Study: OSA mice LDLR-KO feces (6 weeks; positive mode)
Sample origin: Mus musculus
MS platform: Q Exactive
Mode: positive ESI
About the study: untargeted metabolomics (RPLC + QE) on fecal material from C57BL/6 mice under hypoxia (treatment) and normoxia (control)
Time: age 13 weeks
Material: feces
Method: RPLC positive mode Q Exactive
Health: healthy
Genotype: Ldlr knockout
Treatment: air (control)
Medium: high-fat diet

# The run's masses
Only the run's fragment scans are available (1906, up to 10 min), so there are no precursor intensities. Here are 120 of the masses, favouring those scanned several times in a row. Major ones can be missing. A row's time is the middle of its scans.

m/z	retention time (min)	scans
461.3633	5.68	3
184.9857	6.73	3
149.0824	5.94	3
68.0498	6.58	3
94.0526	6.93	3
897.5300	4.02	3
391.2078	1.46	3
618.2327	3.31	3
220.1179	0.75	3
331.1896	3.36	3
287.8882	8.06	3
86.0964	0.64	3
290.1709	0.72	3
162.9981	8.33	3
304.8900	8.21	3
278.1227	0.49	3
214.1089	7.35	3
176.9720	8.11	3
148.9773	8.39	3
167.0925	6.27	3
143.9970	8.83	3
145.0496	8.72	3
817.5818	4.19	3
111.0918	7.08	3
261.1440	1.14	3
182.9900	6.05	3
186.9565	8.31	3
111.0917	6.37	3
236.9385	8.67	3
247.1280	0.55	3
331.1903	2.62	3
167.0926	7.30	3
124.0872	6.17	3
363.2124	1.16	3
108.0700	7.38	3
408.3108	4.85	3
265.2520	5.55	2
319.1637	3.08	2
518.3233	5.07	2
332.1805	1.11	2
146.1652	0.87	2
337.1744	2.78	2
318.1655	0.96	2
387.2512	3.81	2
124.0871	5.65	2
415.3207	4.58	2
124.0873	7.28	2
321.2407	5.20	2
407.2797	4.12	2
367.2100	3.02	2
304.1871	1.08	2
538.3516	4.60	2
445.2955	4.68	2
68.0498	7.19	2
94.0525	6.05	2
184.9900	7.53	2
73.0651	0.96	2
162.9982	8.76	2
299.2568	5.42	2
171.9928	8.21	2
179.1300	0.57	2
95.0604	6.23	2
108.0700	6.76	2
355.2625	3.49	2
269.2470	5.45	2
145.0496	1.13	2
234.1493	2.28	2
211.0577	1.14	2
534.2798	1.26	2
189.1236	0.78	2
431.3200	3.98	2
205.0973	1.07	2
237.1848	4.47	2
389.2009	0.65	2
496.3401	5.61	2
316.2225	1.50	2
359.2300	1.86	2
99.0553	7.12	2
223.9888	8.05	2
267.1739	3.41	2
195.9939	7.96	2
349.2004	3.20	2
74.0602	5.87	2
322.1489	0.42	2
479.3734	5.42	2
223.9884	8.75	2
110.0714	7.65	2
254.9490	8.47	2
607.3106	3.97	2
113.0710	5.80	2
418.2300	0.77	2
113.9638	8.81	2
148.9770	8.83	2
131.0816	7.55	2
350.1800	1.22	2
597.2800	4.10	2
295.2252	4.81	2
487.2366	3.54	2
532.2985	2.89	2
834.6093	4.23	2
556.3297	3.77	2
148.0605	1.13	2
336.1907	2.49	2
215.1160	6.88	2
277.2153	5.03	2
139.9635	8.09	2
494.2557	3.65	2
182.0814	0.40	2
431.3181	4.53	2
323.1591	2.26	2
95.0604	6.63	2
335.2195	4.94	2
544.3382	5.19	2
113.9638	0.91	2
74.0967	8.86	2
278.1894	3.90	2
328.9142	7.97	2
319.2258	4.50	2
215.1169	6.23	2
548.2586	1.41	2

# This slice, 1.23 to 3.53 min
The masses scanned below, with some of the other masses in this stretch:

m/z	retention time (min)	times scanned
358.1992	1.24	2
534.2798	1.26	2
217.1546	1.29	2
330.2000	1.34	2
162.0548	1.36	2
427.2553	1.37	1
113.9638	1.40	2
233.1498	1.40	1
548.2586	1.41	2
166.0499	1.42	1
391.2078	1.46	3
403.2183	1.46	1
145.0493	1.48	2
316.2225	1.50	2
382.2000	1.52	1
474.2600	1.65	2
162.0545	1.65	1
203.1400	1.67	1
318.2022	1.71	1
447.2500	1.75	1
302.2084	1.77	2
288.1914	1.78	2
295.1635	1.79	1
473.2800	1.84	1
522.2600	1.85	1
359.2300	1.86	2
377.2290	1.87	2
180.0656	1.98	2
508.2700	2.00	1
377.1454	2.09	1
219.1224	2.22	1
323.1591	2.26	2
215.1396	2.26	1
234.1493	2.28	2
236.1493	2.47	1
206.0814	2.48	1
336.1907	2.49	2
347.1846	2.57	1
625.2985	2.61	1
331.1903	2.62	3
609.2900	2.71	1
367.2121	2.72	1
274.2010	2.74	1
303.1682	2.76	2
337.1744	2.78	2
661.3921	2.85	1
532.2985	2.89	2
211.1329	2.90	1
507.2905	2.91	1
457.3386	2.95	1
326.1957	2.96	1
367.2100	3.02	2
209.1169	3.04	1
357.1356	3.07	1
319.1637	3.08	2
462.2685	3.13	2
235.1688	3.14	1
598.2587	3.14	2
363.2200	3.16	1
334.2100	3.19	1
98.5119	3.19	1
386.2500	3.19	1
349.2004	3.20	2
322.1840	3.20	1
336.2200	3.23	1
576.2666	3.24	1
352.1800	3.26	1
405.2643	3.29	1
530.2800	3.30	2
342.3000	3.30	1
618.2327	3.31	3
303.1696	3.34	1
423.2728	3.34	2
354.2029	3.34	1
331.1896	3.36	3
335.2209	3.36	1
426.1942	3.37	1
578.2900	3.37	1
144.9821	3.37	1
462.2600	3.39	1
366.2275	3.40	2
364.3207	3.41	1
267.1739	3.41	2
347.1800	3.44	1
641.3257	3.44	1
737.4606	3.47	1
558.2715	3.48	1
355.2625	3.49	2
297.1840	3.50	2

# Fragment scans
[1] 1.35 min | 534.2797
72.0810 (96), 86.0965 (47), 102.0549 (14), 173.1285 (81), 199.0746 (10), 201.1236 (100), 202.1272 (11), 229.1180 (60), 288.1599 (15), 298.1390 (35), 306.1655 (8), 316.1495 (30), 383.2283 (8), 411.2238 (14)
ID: Ion C22H40N5O10+, likely [M+H]+ of C22H39N5O10; structure open. (p = 0.99).
Peak formulas, by exact mass: 72.0810 = C4H10N+; 86.0965 = C5H12N+; 102.0549 = C4H8NO2+; 173.1285 = C8H17N2O2+; 199.0746 = C13H11O2+; 201.1236 = C9H17N2O3+; 229.1180 = C10H17N2O4+; 288.1599 = C17H22NO3+; 298.1390 = C13H20N3O5+; 306.1655 = C12H24N3O6+; 316.1495 = C13H22N3O6+
Structure candidates for C22H39N5O10 [M+H]+, most likely first: CC(C)CC(NC(=O)C(CO)NC(=O)C(CCC(=O)O)NC(=O)C(N)C(C)C)C(=O)NC(CO)C(=O)O (in silico), p=6%; CCC(C)C(NC(=O)C(CO)NC(=O)C(CCC(=O)O)NC(=O)C(N)C(C)C)C(=O)NC(CO)C(=O)O (in silico), p=4%; something else, p=90%

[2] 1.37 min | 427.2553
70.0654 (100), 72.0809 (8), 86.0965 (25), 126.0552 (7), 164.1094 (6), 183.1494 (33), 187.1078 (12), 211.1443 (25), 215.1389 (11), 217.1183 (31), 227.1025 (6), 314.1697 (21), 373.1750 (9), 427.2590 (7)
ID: Ion C20H35N4O6+, likely [M+H]+ of C20H34N4O6; structure open. (p = 1.00). Class: Polypeptides.
Peak formulas, by exact mass: 70.0654 = C4H8N+; 72.0809 = C4H10N+; 86.0965 = C5H12N+; 126.0552 = C6H8NO2+; 183.1494 = C10H19N2O+; 187.1078 = C8H15N2O3+; 211.1443 = C11H19N2O2+; 215.1389 = C10H19N2O3+; 217.1183 = C9H17N2O4+; 227.1025 = C10H15N2O4+; 314.1697 = C14H24N3O5+; 427.2590 = precursor
Structure candidates for C20H34N4O6 [M+H]+, most likely first: CC(C)CC(N)C(=O)N1CCCC1C(=O)N1CCCC1C(=O)NC(C(=O)O)C(C)O (in silico), p=5%; CCC(C)C(N)C(=O)N1CCCC1C(=O)N1CCCC1C(=O)NC(C(=O)O)C(C)O (in silico), p=5%; something else, p=90%

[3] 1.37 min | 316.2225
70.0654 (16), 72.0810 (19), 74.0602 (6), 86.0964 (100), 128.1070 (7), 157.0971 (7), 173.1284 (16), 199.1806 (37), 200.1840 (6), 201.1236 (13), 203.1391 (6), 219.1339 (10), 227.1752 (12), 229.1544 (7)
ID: Ion C15H30N3O4+, likely [M+H]+ of C15H29N3O4; structure open. (p = 0.98).
Peak formulas, by exact mass: 70.0654 = C4H8N+; 72.0810 = C4H10N+; 74.0602 = C3H8NO+; 86.0964 = C5H12N+; 128.1070 = C7H14NO+; 157.0971 = C7H13N2O2+; 173.1284 = C8H17N2O2+; 199.1806 = C11H23N2O+; 201.1236 = C9H17N2O3+; 203.1391 = C9H19N2O3+; 219.1339 = C9H19N2O4+ (loss of C6H11N); 227.1752 = C12H23N2O2+ (loss of C3H7NO2); 229.1544 = C11H21N2O3+ (loss of C4H9NO)

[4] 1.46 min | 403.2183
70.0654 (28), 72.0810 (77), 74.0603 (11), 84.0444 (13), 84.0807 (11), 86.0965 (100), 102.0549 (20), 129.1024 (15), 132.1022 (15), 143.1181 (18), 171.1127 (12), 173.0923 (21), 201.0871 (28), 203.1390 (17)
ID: Ion C17H31N4O7+, likely [M+H]+ of C17H30N4O7; structure open. (p = 0.94).
Peak formulas, by exact mass: 70.0654 = C4H8N+; 72.0810 = C4H10N+; 74.0603 = C3H8NO+; 84.0444 = C4H6NO+; 84.0807 = C5H10N+; 86.0965 = C5H12N+; 102.0549 = C4H8NO2+; 129.1024 = C6H13N2O+; 132.1022 = C6H14NO2+; 143.1181 = C7H15N2O+; 171.1127 = C8H15N2O2+; 173.0923 = C7H13N2O3+; 201.0871 = C8H13N2O4+; 203.1390 = C9H19N2O3+

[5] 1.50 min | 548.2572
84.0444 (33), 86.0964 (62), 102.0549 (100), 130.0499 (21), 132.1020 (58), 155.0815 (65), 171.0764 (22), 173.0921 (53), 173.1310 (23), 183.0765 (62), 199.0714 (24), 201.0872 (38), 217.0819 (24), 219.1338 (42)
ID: Ion C22H38N5O11+, likely [M+H]+ of C22H37N5O11; structure open. (p = 0.99). Class: Polypeptides.
Peak formulas, by exact mass: 84.0444 = C4H6NO+; 86.0964 = C5H12N+; 102.0549 = C4H8NO2+; 130.0499 = C5H8NO3+; 132.1020 = C6H14NO2+; 155.0815 = C7H11N2O2+; 171.0764 = C7H11N2O3+; 173.0921 = C7H13N2O3+; 183.0765 = C8H11N2O3+; 199.0714 = C8H11N2O4+; 201.0872 = C8H13N2O4+; 217.0819 = C8H13N2O5+; 219.1338 = C9H19N2O4+
Structure candidates for C22H37N5O11 [M+H]+, most likely first: CC(C)CC(NC(=O)C(CO)NC(=O)C(CCC(=O)O)NC(=O)C(C)NC(=O)C(N)CCC(=O)O)C(=O)O (in silico), p=15%; something else, p=85%

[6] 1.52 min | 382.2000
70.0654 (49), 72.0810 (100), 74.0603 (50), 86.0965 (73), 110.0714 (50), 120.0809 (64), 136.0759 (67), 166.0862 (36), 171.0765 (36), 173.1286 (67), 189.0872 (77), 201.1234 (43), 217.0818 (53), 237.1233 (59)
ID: Ion C18H28N3O6+, likely [M+H]+ of C18H27N3O6; structure open. (p = 0.95).
Peak formulas, by exact mass: 70.0654 = C4H8N+; 72.0810 = C4H10N+; 74.0603 = C3H8NO+; 86.0965 = C5H12N+; 110.0714 = C5H8N3+; 120.0809 = C8H10N+; 136.0759 = C8H10NO+; 166.0862 = C9H12NO2+; 171.0765 = C7H11N2O3+; 173.1286 = C8H17N2O2+; 189.0872 = C7H13N2O4+; 201.1234 = C9H17N2O3+; 217.0818 = C8H13N2O5+; 237.1233 = C12H17N2O3+

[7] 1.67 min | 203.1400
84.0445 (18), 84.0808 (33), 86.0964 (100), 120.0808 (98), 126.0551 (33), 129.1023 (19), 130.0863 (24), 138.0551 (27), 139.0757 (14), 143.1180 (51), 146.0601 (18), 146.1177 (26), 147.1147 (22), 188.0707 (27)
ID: Ion C9H19N2O3+, likely [M+H]+ of C9H18N2O3; structure open. (p = 0.94). Class: Carboxylic acids and derivatives.
Peak formulas, by exact mass: 84.0445 = C4H6NO+; 84.0808 = C5H10N+; 86.0964 = C5H12N+; 120.0808 = C8H10N+; 126.0551 = C6H8NO2+; 129.1023 = C6H13N2O+ (loss of C3H6O2); 130.0863 = C6H12NO2+ (loss of C3H7NO); 139.0757 = C8H11O2+; 143.1180 = C7H15N2O+ (loss of C2H4O2); 146.1177 = C7H16NO2+ (loss of C2H3NO)

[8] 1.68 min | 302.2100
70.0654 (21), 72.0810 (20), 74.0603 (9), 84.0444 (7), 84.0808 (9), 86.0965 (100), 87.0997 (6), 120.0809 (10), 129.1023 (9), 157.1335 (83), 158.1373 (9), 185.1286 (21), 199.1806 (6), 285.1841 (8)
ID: Ion C14H28N3O4+, likely [M+H]+ of C14H27N3O4; structure open. (p = 0.98).
Peak formulas, by exact mass: 70.0654 = C4H8N+; 72.0810 = C4H10N+; 74.0603 = C3H8NO+; 84.0444 = C4H6NO+; 84.0808 = C5H10N+; 86.0965 = C5H12N+; 120.0809 = C8H10N+; 129.1023 = C6H13N2O+; 157.1335 = C8H17N2O+; 185.1286 = C9H17N2O2+; 199.1806 = C11H23N2O+
Structure candidates for C14H27N3O4 [M+H]+, most likely first: Ala-Ile-Val, CCC(C)C(NC(=O)C(C)N)C(=O)NC(C(=O)O)C(C)C, p=11%; Ala-Leu-Val, CC(C)CC(NC(=O)C(C)N)C(=O)NC(C(=O)O)C(C)C, p=5%; something else, p=84%

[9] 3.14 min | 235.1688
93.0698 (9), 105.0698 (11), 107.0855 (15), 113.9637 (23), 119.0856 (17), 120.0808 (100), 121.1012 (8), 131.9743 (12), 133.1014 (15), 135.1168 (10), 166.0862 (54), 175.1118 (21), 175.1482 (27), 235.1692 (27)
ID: Neutral losses: C2H4O2 to 175.1482. By mass alone: 135.1168 C10H15+, 133.1014 C10H13+, 121.1012 C9H13+, 119.0856 C9H11+, 107.0855 C8H11+, 105.0698 C8H9+, 93.0698 C7H9+.

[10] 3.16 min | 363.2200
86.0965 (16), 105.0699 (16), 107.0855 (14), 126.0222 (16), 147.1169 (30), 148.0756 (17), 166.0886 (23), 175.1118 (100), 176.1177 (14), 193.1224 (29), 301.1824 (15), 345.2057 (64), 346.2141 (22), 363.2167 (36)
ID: By mass alone: 147.1169 C11H15+, 107.0855 C8H11+, 105.0699 C8H9+, 86.0965 C5H12N+.

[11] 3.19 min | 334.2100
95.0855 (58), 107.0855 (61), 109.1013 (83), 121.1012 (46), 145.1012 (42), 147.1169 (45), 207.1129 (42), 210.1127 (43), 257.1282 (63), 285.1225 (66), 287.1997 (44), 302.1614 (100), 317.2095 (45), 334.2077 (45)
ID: Tentative composition C20H29O4+. The selected precursor is its M+1 isotope peak. (p = 0.90)

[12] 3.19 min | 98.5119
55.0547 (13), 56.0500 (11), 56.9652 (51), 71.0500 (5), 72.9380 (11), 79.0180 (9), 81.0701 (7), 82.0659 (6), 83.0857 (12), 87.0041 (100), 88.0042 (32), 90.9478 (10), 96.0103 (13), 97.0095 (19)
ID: Not annotated.

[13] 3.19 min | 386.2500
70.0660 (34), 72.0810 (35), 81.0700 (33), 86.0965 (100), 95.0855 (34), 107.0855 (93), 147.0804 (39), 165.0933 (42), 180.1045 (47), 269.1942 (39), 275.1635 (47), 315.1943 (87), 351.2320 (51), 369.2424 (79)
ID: Tentative composition C20H36NO6+. (p = 0.76).
Peak formulas, by exact mass: 81.0700 = C6H9+; 95.0855 = C7H11+; 107.0855 = C8H11+; 147.0804 = C10H11O+; 275.1635 = C17H23O3+; 315.1943 = C20H27O3+

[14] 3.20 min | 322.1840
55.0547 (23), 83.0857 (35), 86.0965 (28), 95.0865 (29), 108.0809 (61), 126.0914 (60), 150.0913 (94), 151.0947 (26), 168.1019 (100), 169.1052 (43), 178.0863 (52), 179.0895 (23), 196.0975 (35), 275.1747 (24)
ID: Tentative composition C17H25N2O4+. The selected precursor is its M+1 isotope peak. (p = 0.75)

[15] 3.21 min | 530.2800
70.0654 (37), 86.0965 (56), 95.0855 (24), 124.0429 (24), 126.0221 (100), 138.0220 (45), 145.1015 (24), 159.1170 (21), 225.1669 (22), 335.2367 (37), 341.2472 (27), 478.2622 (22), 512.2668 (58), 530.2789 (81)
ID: Tentative composition C26H44NO8S+. A better scan would help confirm this. (p = 0.77).
Peak formulas, by exact mass: 70.0654 = C4H8N+; 86.0965 = C5H12N+; 95.0855 = C7H11+; 124.0429 = C3H10NO2S+; 126.0221 = C2H8NO3S+; 138.0220 = C3H8NO3S+; 145.1015 = C11H13+; 159.1170 = C12H15+; 225.1669 = C14H25S+; 335.2367 = C24H31O+; 341.2472 = C23H33O2+; 512.2668 = C26H42NO7S+ (loss of H2O); 530.2789 = precursor

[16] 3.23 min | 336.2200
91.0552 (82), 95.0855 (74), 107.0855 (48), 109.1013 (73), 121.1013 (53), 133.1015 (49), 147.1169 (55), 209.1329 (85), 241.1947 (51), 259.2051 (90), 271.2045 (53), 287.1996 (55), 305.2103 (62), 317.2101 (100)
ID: By mass alone: 147.1169 C11H15+, 133.1015 C10H13+, 121.1013 C9H13+, 109.1013 C8H13+, 107.0855 C8H11+, 95.0855 C7H11+, 91.0552 C7H7+.

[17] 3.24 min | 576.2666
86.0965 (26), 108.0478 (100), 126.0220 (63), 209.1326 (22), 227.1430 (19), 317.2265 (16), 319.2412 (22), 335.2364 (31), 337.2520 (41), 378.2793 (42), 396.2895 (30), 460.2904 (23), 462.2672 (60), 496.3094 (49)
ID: Tentative composition C27H46NO8S2+. (p = 0.80). Class: Steroids and steroid derivatives.
Peak formulas, by exact mass: 86.0965 = C5H12N+; 108.0478 = C3H10NOS+; 126.0220 = C2H8NO3S+; 209.1326 = C16H17+; 227.1430 = C16H19O+; 317.2265 = C24H29+; 319.2412 = C24H31+; 335.2364 = C24H31O+; 337.2520 = C24H33O+; 378.2793 = C26H36NO+; 396.2895 = C26H38NO2+; 496.3094 = C27H46NO5S+ (loss of SO3)

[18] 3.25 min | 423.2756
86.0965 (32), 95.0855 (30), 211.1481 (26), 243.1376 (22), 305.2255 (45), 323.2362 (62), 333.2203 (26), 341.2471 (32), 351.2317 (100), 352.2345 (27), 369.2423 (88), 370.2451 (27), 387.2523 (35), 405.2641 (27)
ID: Ranked ion formulas (unconfirmed): C25H35N4O2+ 0.20. Neutral losses: H2O to 405.2641, 3 H2O to 369.2423. By mass alone: 95.0855 C7H11+, 86.0965 C5H12N+.

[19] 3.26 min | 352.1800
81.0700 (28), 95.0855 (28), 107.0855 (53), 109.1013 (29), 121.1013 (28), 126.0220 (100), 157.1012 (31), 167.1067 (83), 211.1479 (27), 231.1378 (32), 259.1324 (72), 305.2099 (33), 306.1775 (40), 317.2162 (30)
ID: Ion C15H30NO6S+, likely [M+H]+ of C15H29NO6S; structure open. (p = 0.80).
Peak formulas, by exact mass: 81.0700 = C6H9+; 95.0855 = C7H11+; 107.0855 = C8H11+; 109.1013 = C8H13+; 121.1013 = C9H13+; 126.0220 = C2H8NO3S+; 157.1012 = C12H13+; 167.1067 = C10H15O2+
Structure candidates for C15H29NO6S [M+H]+, most likely first: O=C(O)CCCCCCCCCCCC(=O)NCCS(=O)(=O)O (in silico), p=16%; something else, p=84%

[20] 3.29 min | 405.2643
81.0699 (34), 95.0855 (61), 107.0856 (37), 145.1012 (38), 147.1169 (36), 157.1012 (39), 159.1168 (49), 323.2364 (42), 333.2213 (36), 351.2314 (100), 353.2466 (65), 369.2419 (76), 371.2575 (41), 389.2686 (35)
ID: Neutral losses: 2 H2O to 369.2419, 3 H2O to 351.2314. By mass alone: 159.1168 C12H15+, 157.1012 C12H13+, 147.1169 C11H15+, 145.1012 C11H13+, 107.0856 C8H11+, 95.0855 C7H11+, 81.0699 C6H9+.

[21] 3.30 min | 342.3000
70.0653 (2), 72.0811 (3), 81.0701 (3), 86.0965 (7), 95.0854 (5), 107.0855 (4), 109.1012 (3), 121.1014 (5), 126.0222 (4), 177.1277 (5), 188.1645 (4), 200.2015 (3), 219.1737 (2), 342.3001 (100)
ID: Tentative composition C20H40NO3+. (p = 0.73).
Peak formulas, by exact mass: 70.0653 = C4H8N+; 72.0811 = C4H10N+; 81.0701 = C6H9+; 86.0965 = C5H12N+; 95.0854 = C7H11+; 107.0855 = C8H11+; 109.1012 = C8H13+; 121.1014 = C9H13+; 177.1277 = C12H17O+; 188.1645 = C10H22NO2+; 200.2015 = C12H26NO+; 342.3001 = precursor

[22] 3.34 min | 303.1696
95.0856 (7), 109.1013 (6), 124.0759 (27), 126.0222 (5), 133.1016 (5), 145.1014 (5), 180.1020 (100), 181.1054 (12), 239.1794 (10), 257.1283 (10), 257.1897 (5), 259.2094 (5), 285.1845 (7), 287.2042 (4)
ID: Tentative composition C17H23N2O3+. A better scan would help confirm this. (p = 0.69).
Peak formulas, by exact mass: 95.0856 = C7H11+; 109.1013 = C8H13+; 124.0759 = C7H10NO+; 133.1016 = C10H13+; 145.1014 = C11H13+; 180.1020 = C10H14NO2+; 257.1283 = C15H17N2O2+ (loss of C2H6O)

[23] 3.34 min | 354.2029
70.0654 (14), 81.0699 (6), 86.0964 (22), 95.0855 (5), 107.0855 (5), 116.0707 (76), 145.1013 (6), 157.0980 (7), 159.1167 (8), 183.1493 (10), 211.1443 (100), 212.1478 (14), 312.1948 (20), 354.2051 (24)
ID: Ion C17H28N3O5+, likely [M+H]+ of C17H27N3O5; structure open. (p = 0.73).
Peak formulas, by exact mass: 70.0654 = C4H8N+; 81.0699 = C6H9+; 86.0964 = C5H12N+; 95.0855 = C7H11+; 107.0855 = C8H11+; 116.0707 = C5H10NO2+; 145.1013 = C11H13+; 157.0980 = C7H13N2O2+; 159.1167 = C12H15+; 183.1493 = C10H19N2O+; 211.1443 = C11H19N2O2+; 354.2051 = precursor

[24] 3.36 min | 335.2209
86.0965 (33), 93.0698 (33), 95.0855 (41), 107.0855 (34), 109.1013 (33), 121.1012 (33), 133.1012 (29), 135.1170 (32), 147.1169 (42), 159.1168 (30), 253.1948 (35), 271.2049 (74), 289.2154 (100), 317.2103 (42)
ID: Neutral losses: H2O to 317.2103, CH2O2 to 289.2154, CH2O2 + H2O to 271.2049. By mass alone: 159.1168 C12H15+, 147.1169 C11H15+, 135.1170 C10H15+, 133.1012 C10H13+, 121.1012 C9H13+, 109.1013 C8H13+, 107.0855 C8H11+, 95.0855 C7H11+, 93.0698 C7H9+, 86.0965 C5H12N+.

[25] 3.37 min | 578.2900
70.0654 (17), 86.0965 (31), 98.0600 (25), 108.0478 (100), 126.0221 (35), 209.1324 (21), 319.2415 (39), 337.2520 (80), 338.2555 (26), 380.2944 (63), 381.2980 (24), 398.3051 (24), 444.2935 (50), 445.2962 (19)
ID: By mass alone: 86.0965 C5H12N+, 70.0654 C4H8N+.

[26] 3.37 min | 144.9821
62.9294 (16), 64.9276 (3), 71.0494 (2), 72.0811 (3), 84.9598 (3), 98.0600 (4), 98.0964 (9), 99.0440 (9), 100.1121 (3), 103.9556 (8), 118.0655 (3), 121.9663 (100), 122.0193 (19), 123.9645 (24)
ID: Reads as inorganic or metal-containing ion. (p = 0.80)

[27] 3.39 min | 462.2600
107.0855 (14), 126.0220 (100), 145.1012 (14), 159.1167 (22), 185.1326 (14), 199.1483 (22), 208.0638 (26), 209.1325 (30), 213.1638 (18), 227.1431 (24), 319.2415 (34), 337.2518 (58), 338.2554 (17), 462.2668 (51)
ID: Ranked ion formulas (unconfirmed): C22H41NO7P+ 0.20. By mass alone: 159.1167 C12H15+, 145.1012 C11H13+, 107.0855 C8H11+.

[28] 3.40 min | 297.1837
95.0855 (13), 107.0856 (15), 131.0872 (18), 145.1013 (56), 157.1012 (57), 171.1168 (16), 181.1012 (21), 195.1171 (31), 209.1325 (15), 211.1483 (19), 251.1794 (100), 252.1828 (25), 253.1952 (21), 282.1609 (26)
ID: Ranked ion formulas (unconfirmed): C20H25O2+ 0.82. Assuming C20H25O2+: assigned product ions: 253.1952 C19H25+, 251.1794 C19H23+, 211.1483 C16H19+, 209.1325 C16H17+, 195.1171 C15H15+, 181.1012 C14H13+, 171.1168 C13H15+, 157.1012 C12H13+, 145.1013 C11H13+, 107.0856 C8H11+, 95.0855 C7H11+. Neutral losses: CO2 to 253.1952, CH2O2 to 251.1794.

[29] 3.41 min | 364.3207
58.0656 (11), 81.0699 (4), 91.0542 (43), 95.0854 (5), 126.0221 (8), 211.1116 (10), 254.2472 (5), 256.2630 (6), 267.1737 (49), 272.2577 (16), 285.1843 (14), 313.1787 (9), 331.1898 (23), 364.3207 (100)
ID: Composition C23H42NO2+; not identified further.

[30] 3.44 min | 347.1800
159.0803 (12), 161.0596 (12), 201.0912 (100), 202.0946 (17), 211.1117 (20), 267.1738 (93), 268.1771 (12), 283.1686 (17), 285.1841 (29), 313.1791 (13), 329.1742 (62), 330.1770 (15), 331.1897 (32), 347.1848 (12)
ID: Reads as calcium adduct ion (CaC15H33NO3S+). (p = 0.54)

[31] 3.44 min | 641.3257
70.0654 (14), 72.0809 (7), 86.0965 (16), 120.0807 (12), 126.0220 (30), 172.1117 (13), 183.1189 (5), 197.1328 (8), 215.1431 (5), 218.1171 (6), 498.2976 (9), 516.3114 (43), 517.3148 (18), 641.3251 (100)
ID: By mass alone: 120.0807 C8H10N+, 86.0965 C5H12N+, 72.0809 C4H10N+, 70.0654 C4H8N+.

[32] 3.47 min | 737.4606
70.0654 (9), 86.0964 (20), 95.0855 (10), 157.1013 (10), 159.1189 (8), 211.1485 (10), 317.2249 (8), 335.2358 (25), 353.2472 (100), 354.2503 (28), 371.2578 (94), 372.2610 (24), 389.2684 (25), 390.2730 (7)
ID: By mass alone: 157.1013 C12H13+, 95.0855 C7H11+, 86.0964 C5H12N+, 70.0654 C4H8N+.

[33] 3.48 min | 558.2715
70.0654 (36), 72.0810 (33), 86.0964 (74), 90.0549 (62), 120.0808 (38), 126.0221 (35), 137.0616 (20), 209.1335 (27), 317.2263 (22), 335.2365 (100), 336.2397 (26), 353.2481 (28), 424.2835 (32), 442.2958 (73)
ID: By mass alone: 120.0808 C8H10N+, 90.0549 C3H8NO2+, 86.0964 C5H12N+, 72.0810 C4H10N+, 70.0654 C4H8N+.

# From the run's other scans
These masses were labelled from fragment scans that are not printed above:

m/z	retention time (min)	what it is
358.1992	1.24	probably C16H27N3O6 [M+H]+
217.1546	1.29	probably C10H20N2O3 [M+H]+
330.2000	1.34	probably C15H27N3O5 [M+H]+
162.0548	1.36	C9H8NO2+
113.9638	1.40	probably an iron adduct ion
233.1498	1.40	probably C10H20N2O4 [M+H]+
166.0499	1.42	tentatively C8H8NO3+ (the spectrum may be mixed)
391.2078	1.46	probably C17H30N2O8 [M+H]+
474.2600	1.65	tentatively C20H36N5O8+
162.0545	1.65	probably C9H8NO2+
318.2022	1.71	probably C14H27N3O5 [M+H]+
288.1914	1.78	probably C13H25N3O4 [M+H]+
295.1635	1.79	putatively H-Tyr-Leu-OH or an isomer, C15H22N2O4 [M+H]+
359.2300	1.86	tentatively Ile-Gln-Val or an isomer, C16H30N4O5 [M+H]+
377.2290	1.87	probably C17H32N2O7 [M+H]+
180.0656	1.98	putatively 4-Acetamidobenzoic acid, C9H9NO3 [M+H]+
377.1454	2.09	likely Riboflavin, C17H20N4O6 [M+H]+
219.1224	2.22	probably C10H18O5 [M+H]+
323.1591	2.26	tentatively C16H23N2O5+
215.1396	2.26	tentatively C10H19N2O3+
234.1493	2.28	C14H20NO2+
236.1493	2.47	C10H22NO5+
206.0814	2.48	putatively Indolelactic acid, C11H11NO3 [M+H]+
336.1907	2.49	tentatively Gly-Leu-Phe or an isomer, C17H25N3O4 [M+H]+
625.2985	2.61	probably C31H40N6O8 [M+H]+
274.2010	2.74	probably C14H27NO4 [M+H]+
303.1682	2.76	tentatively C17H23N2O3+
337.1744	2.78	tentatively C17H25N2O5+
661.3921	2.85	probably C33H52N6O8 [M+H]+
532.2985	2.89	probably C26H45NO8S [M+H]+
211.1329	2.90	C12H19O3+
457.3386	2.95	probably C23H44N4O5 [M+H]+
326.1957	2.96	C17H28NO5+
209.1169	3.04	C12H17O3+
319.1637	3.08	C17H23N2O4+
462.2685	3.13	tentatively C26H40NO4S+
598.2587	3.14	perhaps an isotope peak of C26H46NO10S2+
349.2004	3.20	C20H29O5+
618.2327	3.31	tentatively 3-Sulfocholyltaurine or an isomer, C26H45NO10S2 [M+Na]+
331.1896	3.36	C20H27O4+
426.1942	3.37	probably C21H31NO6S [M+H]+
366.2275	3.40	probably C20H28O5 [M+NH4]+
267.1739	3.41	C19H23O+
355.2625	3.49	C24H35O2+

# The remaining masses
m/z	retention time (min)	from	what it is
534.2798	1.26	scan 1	probably C22H39N5O10 [M+H]+
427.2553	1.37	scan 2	probably C20H34N4O6 [M+H]+
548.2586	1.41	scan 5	probably C22H37N5O11 [M+H]+
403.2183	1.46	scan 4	probably C17H30N4O7 [M+H]+
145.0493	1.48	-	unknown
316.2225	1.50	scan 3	probably C15H29N3O4 [M+H]+
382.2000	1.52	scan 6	probably C18H27N3O6 [M+H]+
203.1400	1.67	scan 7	probably C9H18N2O3 [M+H]+
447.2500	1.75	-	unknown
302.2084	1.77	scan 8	probably C14H27N3O4 [M+H]+
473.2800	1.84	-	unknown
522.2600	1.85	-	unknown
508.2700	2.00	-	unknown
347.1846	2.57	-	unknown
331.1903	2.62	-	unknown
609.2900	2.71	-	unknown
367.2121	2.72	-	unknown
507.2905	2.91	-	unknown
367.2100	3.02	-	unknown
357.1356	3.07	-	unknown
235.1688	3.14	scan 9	unknown
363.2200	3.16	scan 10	unknown
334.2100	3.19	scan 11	perhaps an isotope peak of C20H29O4+
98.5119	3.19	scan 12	unknown
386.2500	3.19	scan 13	tentatively C20H36NO6+
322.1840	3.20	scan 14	perhaps an isotope peak of C17H25N2O4+
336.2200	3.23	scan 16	unknown
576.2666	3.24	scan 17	tentatively C27H46NO8S2+
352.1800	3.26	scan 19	probably C15H29NO6S [M+H]+
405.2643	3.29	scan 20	unknown
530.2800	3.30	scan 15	tentatively C26H44NO8S+
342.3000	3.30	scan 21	tentatively C20H40NO3+
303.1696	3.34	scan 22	tentatively C17H23N2O3+
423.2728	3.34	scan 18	unknown
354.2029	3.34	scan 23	probably C17H27N3O5 [M+H]+
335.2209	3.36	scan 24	unknown
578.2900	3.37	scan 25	unknown
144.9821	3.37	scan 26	probably an inorganic or metal-containing ion
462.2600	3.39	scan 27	unknown
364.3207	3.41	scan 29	probably C23H42NO2+
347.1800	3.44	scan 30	probably a calcium adduct ion
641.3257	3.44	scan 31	unknown
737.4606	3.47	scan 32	unknown
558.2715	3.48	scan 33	unknown
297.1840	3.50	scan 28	unknown